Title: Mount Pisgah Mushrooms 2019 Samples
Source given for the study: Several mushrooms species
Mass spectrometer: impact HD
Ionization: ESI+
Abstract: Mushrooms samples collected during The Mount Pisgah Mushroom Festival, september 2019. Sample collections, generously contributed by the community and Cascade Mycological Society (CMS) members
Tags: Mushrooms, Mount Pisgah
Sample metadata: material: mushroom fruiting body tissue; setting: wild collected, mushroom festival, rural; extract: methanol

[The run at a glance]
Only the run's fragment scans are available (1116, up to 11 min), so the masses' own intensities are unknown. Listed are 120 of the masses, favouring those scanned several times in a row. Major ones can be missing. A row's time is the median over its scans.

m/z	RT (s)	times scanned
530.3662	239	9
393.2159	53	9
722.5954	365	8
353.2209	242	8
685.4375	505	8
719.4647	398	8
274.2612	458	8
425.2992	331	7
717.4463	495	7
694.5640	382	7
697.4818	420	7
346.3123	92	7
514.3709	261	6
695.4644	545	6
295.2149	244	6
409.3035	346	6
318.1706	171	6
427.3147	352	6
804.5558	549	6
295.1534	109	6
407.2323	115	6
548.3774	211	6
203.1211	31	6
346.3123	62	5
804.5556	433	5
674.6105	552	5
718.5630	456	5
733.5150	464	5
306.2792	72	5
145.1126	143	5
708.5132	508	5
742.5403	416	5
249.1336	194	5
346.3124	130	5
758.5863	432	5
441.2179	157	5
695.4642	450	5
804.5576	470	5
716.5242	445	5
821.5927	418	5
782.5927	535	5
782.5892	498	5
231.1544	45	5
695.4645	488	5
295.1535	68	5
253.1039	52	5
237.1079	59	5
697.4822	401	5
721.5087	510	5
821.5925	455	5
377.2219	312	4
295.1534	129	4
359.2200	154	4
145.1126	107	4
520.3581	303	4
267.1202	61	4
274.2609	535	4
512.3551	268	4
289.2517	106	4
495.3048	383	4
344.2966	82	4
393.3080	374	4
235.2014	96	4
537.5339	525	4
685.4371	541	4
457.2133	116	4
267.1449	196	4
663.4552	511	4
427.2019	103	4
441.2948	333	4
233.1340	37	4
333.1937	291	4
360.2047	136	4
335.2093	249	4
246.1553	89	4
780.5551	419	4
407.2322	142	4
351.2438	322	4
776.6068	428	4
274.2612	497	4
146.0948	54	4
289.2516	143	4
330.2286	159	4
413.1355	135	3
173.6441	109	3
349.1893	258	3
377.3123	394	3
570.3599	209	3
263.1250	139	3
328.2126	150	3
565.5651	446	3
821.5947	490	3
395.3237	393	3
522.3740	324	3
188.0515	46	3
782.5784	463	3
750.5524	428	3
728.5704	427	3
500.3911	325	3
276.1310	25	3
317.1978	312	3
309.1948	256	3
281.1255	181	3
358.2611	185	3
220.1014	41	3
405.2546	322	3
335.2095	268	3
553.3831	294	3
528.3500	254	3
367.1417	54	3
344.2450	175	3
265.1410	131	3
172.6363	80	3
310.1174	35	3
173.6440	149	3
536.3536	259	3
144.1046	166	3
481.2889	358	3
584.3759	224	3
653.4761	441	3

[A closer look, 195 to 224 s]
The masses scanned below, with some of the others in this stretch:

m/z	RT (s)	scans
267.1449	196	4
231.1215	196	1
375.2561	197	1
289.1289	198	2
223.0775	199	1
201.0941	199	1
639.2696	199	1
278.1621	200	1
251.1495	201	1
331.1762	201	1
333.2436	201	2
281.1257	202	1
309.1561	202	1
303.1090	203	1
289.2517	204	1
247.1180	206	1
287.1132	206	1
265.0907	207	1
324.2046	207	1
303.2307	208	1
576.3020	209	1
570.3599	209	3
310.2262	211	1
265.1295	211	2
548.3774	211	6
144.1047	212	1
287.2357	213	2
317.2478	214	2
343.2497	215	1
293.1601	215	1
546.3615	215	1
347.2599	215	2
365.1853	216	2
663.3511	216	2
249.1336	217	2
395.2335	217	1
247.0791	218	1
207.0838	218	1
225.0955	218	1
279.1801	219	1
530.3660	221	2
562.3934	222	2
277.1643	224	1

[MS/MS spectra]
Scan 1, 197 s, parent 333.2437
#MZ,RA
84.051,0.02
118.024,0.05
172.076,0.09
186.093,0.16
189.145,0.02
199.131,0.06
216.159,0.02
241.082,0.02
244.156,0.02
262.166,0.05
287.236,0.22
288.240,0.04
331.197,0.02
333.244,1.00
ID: Best ion formula, uncertain: C21H33O3+.

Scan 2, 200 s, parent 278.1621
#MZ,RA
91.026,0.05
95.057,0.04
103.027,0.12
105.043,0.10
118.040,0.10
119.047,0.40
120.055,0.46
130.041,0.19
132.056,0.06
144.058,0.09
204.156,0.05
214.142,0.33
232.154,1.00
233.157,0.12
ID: Fragments with one fitting formula: 132.056 C7H6N3+, 120.055 C6H6N3+.

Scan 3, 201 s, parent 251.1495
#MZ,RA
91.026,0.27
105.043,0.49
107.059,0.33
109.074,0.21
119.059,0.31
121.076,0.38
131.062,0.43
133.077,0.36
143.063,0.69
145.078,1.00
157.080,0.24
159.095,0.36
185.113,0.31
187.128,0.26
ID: Fragments with one fitting formula: 121.076 C7H9N2+.

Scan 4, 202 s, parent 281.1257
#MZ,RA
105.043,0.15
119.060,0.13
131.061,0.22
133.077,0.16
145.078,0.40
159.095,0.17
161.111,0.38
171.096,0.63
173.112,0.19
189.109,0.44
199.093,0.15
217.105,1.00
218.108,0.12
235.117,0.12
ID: Fragments with one fitting formula: 131.061 C8H7N2+, 119.060 C7H7N2+.

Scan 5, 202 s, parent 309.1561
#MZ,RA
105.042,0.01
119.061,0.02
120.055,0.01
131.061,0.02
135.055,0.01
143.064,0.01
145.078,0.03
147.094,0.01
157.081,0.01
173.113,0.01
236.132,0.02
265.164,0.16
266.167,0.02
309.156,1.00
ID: Best ion formula, uncertain: C14H21N4O4+.

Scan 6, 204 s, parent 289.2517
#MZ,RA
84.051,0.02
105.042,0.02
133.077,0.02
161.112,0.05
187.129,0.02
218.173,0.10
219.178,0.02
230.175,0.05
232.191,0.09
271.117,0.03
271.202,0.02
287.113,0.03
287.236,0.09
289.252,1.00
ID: No annotation.

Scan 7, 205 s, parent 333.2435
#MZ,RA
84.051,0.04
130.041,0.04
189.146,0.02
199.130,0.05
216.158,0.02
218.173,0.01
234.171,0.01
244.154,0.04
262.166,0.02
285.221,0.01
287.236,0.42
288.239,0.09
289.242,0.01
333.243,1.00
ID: C21H33O3+; most likely C21H32O3 as [M+H]+. No structure assigned. Estimated probability 0.80.
Peak formulas, by exact mass: 287.236 C20H31O+ (CH2O2 lost); 333.243 precursor

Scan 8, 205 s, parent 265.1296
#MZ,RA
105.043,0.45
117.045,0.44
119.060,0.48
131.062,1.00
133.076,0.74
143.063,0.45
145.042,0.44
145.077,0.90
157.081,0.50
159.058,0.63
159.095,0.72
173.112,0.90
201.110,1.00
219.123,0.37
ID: Best ion formula, uncertain: C12H17N4O3+. This scan alone may not settle the call. Much of the strong signal is not assigned to this ion.

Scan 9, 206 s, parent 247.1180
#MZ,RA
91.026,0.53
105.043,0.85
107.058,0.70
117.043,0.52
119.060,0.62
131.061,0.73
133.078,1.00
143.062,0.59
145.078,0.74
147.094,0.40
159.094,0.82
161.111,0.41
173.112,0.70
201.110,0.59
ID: Fragments with one fitting formula: 119.060 C7H7N2+.

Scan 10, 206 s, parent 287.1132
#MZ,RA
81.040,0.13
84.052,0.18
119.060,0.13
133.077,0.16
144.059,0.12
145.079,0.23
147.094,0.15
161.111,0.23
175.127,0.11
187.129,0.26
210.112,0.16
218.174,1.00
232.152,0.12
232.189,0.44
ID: Best ion formula, uncertain: C12H16N4NaO3+. This ion alone may not settle the call. Much of the strong signal is not assigned to this ion.

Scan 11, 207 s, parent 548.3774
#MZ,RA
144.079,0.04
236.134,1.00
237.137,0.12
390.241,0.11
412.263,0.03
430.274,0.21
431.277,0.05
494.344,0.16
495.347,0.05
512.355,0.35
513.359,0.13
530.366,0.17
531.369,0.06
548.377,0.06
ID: Neutral losses: H2O to 530.366, 2 H2O to 512.355, 3 H2O to 494.344.

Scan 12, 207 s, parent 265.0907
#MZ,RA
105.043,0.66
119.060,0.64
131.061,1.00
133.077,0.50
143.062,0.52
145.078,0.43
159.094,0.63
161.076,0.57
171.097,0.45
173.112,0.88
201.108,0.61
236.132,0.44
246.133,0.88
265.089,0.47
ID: No confident match or formula.

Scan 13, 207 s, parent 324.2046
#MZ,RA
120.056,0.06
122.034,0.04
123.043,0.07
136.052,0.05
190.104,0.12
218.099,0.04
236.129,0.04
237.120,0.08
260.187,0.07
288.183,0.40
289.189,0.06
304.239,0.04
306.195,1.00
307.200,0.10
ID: Neutral losses: 2 H2O to 288.183. Fragments with one fitting formula: 120.056 C6H6N3+.

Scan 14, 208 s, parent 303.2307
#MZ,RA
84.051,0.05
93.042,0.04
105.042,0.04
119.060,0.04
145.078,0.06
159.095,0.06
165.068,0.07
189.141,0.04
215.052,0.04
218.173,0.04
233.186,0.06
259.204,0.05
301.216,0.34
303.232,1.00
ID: No confident match or formula.

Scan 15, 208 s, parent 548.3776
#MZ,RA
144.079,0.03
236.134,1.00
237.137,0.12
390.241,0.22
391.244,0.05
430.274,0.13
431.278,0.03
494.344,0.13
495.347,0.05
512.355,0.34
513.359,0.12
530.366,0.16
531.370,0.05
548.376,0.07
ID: Neutral losses: H2O to 530.366, 2 H2O to 512.355, 3 H2O to 494.344.

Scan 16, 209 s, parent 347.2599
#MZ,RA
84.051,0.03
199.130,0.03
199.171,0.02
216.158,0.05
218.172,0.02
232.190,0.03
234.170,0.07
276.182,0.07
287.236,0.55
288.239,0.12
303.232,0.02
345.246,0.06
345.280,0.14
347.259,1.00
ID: Best ion formula, uncertain: C22H35O3+. Estimated probability 0.52.
Peak formulas, by exact mass: 287.236 C20H31O+ (C2H4O2 lost); 347.259 precursor

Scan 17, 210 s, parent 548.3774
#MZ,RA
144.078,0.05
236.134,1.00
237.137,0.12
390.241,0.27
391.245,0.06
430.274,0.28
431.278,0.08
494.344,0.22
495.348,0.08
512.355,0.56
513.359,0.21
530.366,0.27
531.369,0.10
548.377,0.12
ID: Neutral losses: H2O to 530.366, 2 H2O to 512.355, 3 H2O to 494.344.

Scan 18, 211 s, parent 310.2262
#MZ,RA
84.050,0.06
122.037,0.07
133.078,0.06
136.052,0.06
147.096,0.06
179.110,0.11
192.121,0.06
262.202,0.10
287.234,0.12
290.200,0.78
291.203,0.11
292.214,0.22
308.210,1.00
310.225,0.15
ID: Neutral losses: H2O to 292.214.

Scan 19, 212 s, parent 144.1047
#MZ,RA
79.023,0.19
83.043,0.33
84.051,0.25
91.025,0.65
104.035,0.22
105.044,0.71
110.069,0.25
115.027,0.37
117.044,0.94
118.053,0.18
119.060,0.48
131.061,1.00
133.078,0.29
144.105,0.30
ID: Not annotated.

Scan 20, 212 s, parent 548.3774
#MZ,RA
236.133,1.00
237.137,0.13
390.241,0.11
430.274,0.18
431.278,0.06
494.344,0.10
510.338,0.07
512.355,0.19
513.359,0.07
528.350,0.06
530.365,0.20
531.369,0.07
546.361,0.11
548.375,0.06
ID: Neutral losses: H2O to 530.365, 2 H2O to 512.355.

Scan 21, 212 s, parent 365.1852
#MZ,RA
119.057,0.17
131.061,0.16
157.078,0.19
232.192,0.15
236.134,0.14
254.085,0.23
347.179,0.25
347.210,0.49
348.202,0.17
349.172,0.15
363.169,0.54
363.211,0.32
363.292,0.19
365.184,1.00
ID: Best ion formula, uncertain: C22H25N2O3+. This scan alone may not settle the call.

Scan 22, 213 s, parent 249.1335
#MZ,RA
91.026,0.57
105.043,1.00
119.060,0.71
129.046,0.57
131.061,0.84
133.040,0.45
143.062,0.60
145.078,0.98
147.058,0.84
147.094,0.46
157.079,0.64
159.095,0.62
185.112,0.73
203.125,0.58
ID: Fragments with one fitting formula: 119.060 C7H7N2+.

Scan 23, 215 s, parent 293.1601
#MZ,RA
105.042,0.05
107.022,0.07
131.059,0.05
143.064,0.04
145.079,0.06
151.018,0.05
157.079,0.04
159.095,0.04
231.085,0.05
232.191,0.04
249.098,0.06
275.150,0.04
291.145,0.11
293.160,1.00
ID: Neutral losses: H2O to 275.150.

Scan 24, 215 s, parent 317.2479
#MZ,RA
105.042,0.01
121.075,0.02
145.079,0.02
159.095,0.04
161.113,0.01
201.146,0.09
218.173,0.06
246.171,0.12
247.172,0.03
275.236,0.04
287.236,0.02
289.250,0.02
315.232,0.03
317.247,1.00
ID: Neutral losses: CH2O to 287.236, C2H2O to 275.236.

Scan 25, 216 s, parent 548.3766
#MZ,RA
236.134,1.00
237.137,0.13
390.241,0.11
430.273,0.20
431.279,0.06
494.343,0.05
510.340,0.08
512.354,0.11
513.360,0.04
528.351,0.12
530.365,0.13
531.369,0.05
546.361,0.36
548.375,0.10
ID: Neutral losses: H2O to 530.365, 2 H2O to 512.354.

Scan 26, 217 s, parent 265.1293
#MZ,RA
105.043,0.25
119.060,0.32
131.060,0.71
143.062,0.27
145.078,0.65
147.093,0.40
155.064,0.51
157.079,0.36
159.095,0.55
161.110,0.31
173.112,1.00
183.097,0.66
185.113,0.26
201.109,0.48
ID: Best ion formula, uncertain: C12H17N4O3+. This scan alone may not settle the call. Much of the strong signal is not assigned to this ion.

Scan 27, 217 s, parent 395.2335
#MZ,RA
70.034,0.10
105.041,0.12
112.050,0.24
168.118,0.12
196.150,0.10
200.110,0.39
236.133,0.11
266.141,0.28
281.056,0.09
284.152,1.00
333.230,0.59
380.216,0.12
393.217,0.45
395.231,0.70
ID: Best ion formula, uncertain: C24H31N2O3+.

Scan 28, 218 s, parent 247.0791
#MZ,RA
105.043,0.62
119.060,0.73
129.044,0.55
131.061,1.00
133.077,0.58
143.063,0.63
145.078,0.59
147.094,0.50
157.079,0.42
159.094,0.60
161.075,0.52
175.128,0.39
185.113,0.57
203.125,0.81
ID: Fragments with one fitting formula: 119.060 C7H7N2+.

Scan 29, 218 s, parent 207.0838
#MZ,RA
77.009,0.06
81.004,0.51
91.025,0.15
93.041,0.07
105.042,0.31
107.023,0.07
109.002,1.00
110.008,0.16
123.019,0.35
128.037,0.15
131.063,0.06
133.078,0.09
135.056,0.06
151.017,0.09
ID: No confident match or formula.

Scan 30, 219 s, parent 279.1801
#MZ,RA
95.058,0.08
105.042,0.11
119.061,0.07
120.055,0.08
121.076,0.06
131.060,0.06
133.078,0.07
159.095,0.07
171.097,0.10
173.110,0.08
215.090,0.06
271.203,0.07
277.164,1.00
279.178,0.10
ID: Fragments with one fitting formula: 131.060 C8H7N2+, 121.076 C7H9N2+, 120.055 C6H6N3+.

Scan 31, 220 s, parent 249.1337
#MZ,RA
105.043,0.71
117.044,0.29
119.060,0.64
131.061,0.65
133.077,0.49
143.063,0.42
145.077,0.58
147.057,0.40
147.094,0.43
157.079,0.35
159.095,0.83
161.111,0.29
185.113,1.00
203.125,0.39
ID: Fragments with one fitting formula: 119.060 C7H7N2+.

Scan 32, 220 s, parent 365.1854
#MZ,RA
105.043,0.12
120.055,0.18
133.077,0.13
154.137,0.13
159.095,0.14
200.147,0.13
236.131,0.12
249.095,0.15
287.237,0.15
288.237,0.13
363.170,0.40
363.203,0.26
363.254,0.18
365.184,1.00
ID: Unassigned.

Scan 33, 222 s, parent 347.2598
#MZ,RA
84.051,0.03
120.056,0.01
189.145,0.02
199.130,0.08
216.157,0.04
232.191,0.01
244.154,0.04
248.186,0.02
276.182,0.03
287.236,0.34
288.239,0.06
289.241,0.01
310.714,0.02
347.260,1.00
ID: Best ion formula, uncertain: C22H35O3+. Estimated probability 0.52.
Peak formulas, by exact mass: 287.236 C20H31O+ (C2H4O2 lost); 347.260 precursor

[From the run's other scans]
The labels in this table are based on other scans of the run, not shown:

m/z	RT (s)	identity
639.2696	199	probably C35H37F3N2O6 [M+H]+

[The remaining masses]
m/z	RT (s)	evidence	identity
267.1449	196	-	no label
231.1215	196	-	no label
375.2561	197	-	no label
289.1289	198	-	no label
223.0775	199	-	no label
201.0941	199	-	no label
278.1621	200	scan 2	no label
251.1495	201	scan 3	no label
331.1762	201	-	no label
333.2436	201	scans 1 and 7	probably C21H32O3 [M+H]+
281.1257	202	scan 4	no label
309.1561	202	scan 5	tentatively C14H21N4O4+
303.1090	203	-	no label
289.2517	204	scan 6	no label
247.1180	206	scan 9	no label
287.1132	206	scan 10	tentatively C12H16N4NaO3+ (the spectrum may be mixed)
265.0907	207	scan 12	no label
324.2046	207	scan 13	no label
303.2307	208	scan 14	no label
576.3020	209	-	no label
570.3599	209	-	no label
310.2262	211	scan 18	no label
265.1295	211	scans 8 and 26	tentatively C12H17N4O3+ (the spectrum may be mixed)
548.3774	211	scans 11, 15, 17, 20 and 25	no label
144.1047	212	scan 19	no label
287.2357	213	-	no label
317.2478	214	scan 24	no label
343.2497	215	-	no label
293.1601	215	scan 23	no label
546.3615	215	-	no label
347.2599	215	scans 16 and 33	tentatively C22H35O3+
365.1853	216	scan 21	tentatively C22H25N2O3+
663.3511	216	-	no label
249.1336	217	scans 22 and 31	no label
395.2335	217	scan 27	tentatively C24H31N2O3+
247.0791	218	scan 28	no label
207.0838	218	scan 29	no label
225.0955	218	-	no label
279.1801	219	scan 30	no label
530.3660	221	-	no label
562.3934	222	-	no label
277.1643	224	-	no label